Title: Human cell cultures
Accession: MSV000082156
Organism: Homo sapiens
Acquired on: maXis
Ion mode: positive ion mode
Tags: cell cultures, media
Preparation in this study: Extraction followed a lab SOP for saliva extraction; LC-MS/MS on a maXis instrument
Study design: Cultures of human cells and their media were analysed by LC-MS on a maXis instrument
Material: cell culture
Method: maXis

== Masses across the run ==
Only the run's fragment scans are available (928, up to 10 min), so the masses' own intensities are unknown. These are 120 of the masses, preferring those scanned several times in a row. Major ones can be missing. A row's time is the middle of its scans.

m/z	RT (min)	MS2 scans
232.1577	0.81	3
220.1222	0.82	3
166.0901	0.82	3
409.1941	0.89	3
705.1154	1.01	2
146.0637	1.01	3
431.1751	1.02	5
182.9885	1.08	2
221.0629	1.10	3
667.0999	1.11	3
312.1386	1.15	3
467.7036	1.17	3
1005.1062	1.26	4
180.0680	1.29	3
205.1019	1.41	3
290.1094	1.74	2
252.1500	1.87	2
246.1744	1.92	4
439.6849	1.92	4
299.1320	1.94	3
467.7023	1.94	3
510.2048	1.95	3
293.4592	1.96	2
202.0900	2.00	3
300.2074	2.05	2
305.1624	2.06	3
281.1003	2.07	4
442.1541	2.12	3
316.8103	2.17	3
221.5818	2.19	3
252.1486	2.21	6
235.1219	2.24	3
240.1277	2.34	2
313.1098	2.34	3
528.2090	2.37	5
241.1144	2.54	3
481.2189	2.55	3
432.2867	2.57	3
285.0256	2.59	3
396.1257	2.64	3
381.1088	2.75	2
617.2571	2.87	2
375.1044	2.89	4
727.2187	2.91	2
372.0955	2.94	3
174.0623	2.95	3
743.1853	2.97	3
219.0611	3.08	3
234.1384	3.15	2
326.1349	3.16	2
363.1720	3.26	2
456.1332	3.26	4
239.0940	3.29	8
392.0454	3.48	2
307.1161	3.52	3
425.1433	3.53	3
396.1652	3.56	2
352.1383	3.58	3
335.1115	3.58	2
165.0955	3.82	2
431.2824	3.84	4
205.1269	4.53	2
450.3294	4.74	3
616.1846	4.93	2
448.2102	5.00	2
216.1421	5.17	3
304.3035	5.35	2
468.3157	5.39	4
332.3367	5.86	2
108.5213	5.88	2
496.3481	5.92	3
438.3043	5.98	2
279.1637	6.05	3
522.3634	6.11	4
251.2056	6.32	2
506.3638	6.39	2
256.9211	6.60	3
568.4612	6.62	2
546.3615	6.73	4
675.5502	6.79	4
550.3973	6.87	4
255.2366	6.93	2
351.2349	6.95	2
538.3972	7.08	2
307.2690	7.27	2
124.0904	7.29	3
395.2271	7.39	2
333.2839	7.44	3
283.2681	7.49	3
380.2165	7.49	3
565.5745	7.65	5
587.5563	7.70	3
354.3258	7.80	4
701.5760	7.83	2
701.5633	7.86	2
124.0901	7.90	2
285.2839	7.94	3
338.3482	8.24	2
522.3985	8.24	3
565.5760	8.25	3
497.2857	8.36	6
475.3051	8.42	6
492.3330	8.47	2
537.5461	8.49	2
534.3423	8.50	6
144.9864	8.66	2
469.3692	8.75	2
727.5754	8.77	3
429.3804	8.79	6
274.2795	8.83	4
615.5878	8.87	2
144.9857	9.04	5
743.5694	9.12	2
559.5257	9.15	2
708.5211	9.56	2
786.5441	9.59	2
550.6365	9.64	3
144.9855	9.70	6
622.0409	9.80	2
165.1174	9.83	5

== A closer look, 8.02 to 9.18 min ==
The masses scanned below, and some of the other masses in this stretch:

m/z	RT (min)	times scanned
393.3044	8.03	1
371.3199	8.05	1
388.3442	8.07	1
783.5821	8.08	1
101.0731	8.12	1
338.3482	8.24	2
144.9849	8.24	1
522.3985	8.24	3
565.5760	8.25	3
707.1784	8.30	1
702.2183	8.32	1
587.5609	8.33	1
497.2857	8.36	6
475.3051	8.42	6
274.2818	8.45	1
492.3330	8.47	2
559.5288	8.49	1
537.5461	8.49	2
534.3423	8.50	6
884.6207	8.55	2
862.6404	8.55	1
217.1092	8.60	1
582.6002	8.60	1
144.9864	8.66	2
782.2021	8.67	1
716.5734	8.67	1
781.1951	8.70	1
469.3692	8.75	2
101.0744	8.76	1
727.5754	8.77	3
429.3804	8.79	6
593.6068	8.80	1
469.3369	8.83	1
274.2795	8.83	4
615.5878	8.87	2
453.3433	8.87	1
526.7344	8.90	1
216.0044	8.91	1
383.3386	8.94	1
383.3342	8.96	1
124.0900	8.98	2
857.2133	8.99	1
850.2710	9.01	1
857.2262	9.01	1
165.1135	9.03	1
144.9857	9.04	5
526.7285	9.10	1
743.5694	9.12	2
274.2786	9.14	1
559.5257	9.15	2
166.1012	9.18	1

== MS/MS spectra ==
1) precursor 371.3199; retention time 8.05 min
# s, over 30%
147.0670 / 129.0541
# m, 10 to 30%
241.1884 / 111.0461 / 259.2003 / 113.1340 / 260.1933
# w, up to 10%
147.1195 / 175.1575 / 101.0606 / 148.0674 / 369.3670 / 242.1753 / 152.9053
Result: Tentatively Di(2-ethylhexyl) adipate, CCCCC(CC)COC(=O)CCCCC(=O)OCC(CC)CCCC (C22H42O4, [M+H]+). This scan alone may not settle the call. (p = 0.55).
Possible structures for C22H42O4 [M+H]+ (probability): Di(2-ethylhexyl) adipate, CCCCC(CC)COC(=O)CCCCC(=O)OCC(CC)CCCC 0.55; Dioctyl adipate, CCCCCCCCOC(=O)CCCCC(=O)OCCCCCCCC 0.08; something else 0.37
Peak assignments: 101.0606: C5H9O2+; 111.0461: C6H7O2+; 113.1340: C8H17+; 129.0541: C6H9O3+; 147.0670: C6H11O4+

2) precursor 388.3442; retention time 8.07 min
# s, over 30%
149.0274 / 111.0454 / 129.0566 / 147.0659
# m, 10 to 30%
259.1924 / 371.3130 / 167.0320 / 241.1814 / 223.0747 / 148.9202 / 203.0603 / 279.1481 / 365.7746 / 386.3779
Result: Comes out with scan 1, and the two masses fit one molecule, C22H42O4, as [M+H]+ there and [M+NH4]+ here. The ion is then C22H46NO4+.

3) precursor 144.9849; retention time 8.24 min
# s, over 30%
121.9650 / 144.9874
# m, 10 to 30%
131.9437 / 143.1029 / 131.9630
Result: Tentative composition C5H2N2NaS+. This scan alone may not settle the call. Much of the strong signal is not assigned to this ion.

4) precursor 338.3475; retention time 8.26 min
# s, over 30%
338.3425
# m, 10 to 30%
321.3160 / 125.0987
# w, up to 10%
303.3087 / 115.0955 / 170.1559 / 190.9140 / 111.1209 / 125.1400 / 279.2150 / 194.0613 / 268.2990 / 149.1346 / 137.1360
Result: Tentative composition C22H44NO+. This scan alone may not settle the call.

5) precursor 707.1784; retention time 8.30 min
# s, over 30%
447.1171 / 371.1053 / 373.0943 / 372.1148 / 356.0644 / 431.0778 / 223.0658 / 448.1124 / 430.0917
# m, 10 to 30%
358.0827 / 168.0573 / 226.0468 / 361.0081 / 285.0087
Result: Formula candidates: C22H35N4O22+ 0.09. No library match.

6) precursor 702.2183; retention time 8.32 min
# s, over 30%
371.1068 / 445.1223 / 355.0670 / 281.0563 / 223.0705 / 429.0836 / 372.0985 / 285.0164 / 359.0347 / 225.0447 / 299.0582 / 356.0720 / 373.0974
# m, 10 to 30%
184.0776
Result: Likely siloxane background ion. This scan alone may not settle the call. (p = 0.93)

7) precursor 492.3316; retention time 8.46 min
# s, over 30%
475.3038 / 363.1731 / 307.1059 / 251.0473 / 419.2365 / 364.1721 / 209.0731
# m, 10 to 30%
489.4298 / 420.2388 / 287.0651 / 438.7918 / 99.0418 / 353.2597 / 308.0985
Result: Tentative composition C28H47NO4P+. This ion alone may not settle the call. (p = 0.70).
Peak assignments: 251.0473: C12H12O4P+; 363.1731: C20H28O4P+; 364.1721: C19H27NO4P+; 419.2365: C24H36O4P+ (C4H11N lost); 475.3038: C28H44O4P+ (NH3 lost)

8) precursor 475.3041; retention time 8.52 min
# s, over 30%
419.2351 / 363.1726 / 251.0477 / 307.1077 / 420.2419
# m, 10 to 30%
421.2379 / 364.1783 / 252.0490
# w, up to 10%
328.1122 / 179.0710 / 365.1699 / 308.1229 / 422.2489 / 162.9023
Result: C28H44O4P+; most likely C28H43O4P as [M+H]+. No structure assigned. (p = 0.86). Class: Organic phosphoric acids and derivatives.
Peak assignments: 307.1077: C16H20O4P+; 363.1726: C20H28O4P+; 419.2351: C24H36O4P+ (C4H8 lost)

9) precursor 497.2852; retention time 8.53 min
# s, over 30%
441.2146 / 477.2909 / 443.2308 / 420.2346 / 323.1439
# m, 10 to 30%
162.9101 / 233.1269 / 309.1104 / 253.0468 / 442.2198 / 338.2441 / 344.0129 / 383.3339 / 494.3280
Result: Appears at about the same time as scan 8, and the two masses fit one molecule, C28H43O4P, as [M+H]+ there and [M+Na]+ here. The ion is then C28H43NaO4P+.

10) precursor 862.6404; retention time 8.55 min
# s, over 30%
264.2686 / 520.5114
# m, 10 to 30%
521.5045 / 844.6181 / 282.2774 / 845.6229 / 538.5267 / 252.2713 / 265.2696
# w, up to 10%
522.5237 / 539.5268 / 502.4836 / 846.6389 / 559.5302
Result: C46H88NO13+; most likely C46H87NO13 as [M+H]+. No structure assigned. This scan alone may not settle the call. (p = 0.88).
Peak assignments: 252.2713: C17H34N+; 264.2686: C18H34N+; 282.2774: C18H36NO+; 502.4836: C30H64NO4+; 520.5114: C34H66NO2+; 522.5237: C34H68NO2+; 538.5267: C34H68NO3+; 559.5302: C34H71O5+; 844.6181: C46H86NO12+ (H2O lost)

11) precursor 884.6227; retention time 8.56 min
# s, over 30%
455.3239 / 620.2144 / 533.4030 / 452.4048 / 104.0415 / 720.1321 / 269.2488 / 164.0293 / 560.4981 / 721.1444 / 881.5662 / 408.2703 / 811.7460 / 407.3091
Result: Comes out with scan 10, and the two masses fit one molecule, C46H87NO13, as [M+H]+ there and [M+Na]+ here. Likely the lipid Hex2Cer 34:1;O2 (C46H87NO13, [M+Na]+). This ion alone may not settle the call. (p = 0.76).
Peak assignments: 269.2488: C17H33O2+; 455.3239: C22H47O9+; 533.4030: C29H57O8+; 560.4981: C34H67NNaO3+

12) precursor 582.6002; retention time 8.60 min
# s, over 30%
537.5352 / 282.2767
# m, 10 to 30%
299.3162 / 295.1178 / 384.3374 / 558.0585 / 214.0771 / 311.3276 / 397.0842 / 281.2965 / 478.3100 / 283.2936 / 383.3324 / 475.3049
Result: Tentative composition C36H76N3O2+. This scan alone may not settle the call.

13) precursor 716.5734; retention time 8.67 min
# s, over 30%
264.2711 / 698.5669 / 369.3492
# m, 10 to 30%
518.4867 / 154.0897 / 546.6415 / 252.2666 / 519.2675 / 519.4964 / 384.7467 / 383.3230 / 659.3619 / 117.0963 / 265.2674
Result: Likely the lipid HexCer 34:1;O3 (C40H77NO9, [M+H]+). (p = 0.76).
Peak assignments: 264.2711: C18H34N+; 369.3492: C27H45+; 519.4964: C38H63+; 698.5669: C40H76NO8+ (H2O lost)

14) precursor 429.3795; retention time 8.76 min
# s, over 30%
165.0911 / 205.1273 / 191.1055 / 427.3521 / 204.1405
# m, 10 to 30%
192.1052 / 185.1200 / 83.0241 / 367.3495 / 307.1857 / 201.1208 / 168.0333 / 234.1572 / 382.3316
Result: Tentative composition C29H49O2+. This scan alone may not settle the call.

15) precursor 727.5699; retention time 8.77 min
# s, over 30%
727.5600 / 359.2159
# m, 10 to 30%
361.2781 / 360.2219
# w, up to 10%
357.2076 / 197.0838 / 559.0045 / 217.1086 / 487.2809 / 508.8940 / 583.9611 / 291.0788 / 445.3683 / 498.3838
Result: Formula candidates: C42H80O7P+ 0.16. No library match.

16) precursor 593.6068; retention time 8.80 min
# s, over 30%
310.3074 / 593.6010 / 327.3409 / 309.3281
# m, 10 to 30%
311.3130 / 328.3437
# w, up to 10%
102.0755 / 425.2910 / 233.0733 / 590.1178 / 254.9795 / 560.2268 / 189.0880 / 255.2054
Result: Tentative composition C38H77N2O2+. This scan alone may not settle the call.

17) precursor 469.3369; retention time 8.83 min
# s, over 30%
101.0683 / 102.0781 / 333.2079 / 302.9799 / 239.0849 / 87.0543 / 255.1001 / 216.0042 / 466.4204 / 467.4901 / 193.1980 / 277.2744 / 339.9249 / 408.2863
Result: Tentative composition C28H46NaO4+. This ion alone may not settle the call.

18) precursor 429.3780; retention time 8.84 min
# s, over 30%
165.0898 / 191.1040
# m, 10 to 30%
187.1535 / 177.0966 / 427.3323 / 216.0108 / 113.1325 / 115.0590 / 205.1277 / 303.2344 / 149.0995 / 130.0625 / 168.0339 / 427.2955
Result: Tentative composition C29H49O2+. This scan alone may not settle the call.

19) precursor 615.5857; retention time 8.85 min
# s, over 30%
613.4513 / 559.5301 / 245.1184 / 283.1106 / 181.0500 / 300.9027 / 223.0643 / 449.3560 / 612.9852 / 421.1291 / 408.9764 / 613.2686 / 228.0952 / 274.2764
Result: Tentative composition C38H76N2NaO2+. This ion alone may not settle the call.

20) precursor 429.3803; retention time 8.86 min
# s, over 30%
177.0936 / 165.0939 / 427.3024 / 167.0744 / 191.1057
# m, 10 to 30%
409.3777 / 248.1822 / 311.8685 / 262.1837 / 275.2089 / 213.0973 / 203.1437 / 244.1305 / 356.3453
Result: Tentative composition C29H49O2+. This scan alone may not settle the call.

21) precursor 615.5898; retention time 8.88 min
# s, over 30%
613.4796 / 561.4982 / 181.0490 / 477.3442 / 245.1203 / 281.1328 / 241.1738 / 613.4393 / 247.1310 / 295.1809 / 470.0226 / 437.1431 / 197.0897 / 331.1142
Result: Tentative composition C38H76N2NaO2+. This ion alone may not settle the call.

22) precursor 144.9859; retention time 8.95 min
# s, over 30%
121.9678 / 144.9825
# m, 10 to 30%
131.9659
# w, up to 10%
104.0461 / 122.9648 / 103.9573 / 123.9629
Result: Tentative composition C5H2N2NaS+. Much of the strong signal is not assigned to this ion.

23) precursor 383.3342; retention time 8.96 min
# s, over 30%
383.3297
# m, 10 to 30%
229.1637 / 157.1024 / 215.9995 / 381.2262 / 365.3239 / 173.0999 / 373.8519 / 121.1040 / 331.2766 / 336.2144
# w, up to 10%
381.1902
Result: Neutral losses: H2O to 365.3239. Small ions: 157.1024 C12H13+. Formula: undetermined. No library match.

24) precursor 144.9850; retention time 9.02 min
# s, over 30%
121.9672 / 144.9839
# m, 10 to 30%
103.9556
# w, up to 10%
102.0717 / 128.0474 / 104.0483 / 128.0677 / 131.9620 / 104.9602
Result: Tentative composition C5H2N2NaS+. This scan alone may not settle the call. Much of the strong signal is not assigned to this ion.

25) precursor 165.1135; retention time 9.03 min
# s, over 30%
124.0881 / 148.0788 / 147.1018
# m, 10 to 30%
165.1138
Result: Tentative composition C8H13N4+. This scan alone may not settle the call. (p = 0.88).
Peak assignments: 124.0881: C6H10N3+ (C2H3N lost); 165.1138: precursor

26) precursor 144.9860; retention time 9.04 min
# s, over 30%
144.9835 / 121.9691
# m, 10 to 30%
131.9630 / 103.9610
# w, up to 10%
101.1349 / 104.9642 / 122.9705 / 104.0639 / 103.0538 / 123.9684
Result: Likely inorganic or metal-containing ion. This scan alone may not settle the call. (p = 0.71)

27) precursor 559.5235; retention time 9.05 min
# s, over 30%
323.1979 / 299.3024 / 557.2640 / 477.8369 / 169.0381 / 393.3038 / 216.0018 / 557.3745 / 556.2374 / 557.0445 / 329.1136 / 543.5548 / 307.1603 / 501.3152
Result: Tentative composition C34H68N2NaO2+. This ion alone may not settle the call. Much of the strong signal is not assigned to this ion.

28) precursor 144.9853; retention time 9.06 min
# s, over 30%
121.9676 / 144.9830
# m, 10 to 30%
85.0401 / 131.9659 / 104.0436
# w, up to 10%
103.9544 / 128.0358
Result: Tentative composition C5H2N2NaS+. This scan alone may not settle the call. Much of the strong signal is not assigned to this ion.

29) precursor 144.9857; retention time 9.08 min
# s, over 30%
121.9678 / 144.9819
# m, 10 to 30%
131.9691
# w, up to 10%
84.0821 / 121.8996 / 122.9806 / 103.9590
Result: Tentative composition C5H2N2NaS+. Much of the strong signal is not assigned to this ion.

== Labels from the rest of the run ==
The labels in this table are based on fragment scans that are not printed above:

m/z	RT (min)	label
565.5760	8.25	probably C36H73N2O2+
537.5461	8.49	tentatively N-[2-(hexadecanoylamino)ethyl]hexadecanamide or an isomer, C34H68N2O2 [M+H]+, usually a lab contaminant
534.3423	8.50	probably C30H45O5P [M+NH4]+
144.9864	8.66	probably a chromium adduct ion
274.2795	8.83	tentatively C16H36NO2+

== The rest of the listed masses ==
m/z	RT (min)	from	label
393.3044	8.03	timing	probably [M+Na]+ of the molecule that gives 371.3199 (tentatively Di(2-ethylhexyl) adipate), usually a lab contaminant
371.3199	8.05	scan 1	tentatively Di(2-ethylhexyl) adipate, C22H42O4 [M+H]+, usually a lab contaminant
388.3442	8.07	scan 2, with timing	probably [M+NH4]+ of the molecule that gives 371.3199 (tentatively Di(2-ethylhexyl) adipate), usually a lab contaminant
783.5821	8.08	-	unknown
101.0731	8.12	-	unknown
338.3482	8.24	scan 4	tentatively C22H44NO+
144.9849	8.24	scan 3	tentatively C5H2N2NaS+ (the spectrum may be mixed)
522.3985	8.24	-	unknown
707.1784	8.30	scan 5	unknown
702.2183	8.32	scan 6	probably a siloxane background ion
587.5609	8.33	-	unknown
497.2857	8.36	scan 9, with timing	probably [M+Na]+ of the molecule that gives 475.3051 (C28H43O4P)
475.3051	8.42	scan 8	probably C28H43O4P [M+H]+
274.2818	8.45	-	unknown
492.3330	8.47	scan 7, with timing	probably [M+NH4]+ of the molecule that gives 475.3051 (C28H43O4P)
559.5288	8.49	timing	probably [M+Na]+ of the molecule that gives 537.5461 (tentatively N-[2-(hexadecanoylamino)ethyl]hexadecanamide or an isomer), usually a lab contaminant
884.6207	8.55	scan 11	likely Hex2Cer 34:1;O2, C46H87NO13 [M+Na]+
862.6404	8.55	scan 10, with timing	probably [M+H]+ of the molecule that gives 884.6207 (likely Hex2Cer 34:1;O2)
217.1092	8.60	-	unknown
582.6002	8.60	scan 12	tentatively C36H76N3O2+
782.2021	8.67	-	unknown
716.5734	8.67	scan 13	likely HexCer 34:1;O3, C40H77NO9 [M+H]+
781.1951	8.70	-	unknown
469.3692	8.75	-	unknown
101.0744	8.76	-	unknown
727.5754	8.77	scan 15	unknown
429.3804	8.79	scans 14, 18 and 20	tentatively C29H49O2+
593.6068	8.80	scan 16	tentatively C38H77N2O2+
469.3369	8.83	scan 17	tentatively C28H46NaO4+
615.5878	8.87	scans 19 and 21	tentatively C38H76N2NaO2+
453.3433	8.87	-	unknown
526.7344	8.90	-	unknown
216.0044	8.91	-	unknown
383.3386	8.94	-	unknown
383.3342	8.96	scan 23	unknown
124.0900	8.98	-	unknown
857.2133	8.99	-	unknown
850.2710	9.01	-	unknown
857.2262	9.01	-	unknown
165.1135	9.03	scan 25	tentatively C8H13N4+
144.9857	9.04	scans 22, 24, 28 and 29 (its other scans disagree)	tentatively C5H2N2NaS+ (the spectrum may be mixed)
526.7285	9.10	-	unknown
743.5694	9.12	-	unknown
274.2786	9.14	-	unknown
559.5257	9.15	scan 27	tentatively C34H68N2NaO2+ (the spectrum may be mixed)
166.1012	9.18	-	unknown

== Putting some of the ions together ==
- At 8.05 min, 3 masses probably come from one molecule, tentatively Di(2-ethylhexyl) adipate (C22H42O4), usually a lab contaminant: 371.3199 [M+H]+, 393.3044 [M+Na]+ and 388.3442 [M+NH4]+.
- At 8.42 min, 3 masses probably come from one molecule, C28H43O4P: 475.3051 [M+H]+, 497.2857 [M+Na]+ and 492.3330 [M+NH4]+.
- At 8.49 min, 2 masses probably come from one molecule, tentatively N-[2-(hexadecanoylamino)ethyl]hexadecanamide or an isomer (C34H68N2O2), usually a lab contaminant: 537.5461 [M+H]+ and 559.5288 [M+Na]+.
- At 8.55 min, 2 masses probably come from one molecule, likely Hex2Cer 34:1;O2 (C46H87NO13): 884.6207 [M+Na]+ and 862.6404 [M+H]+.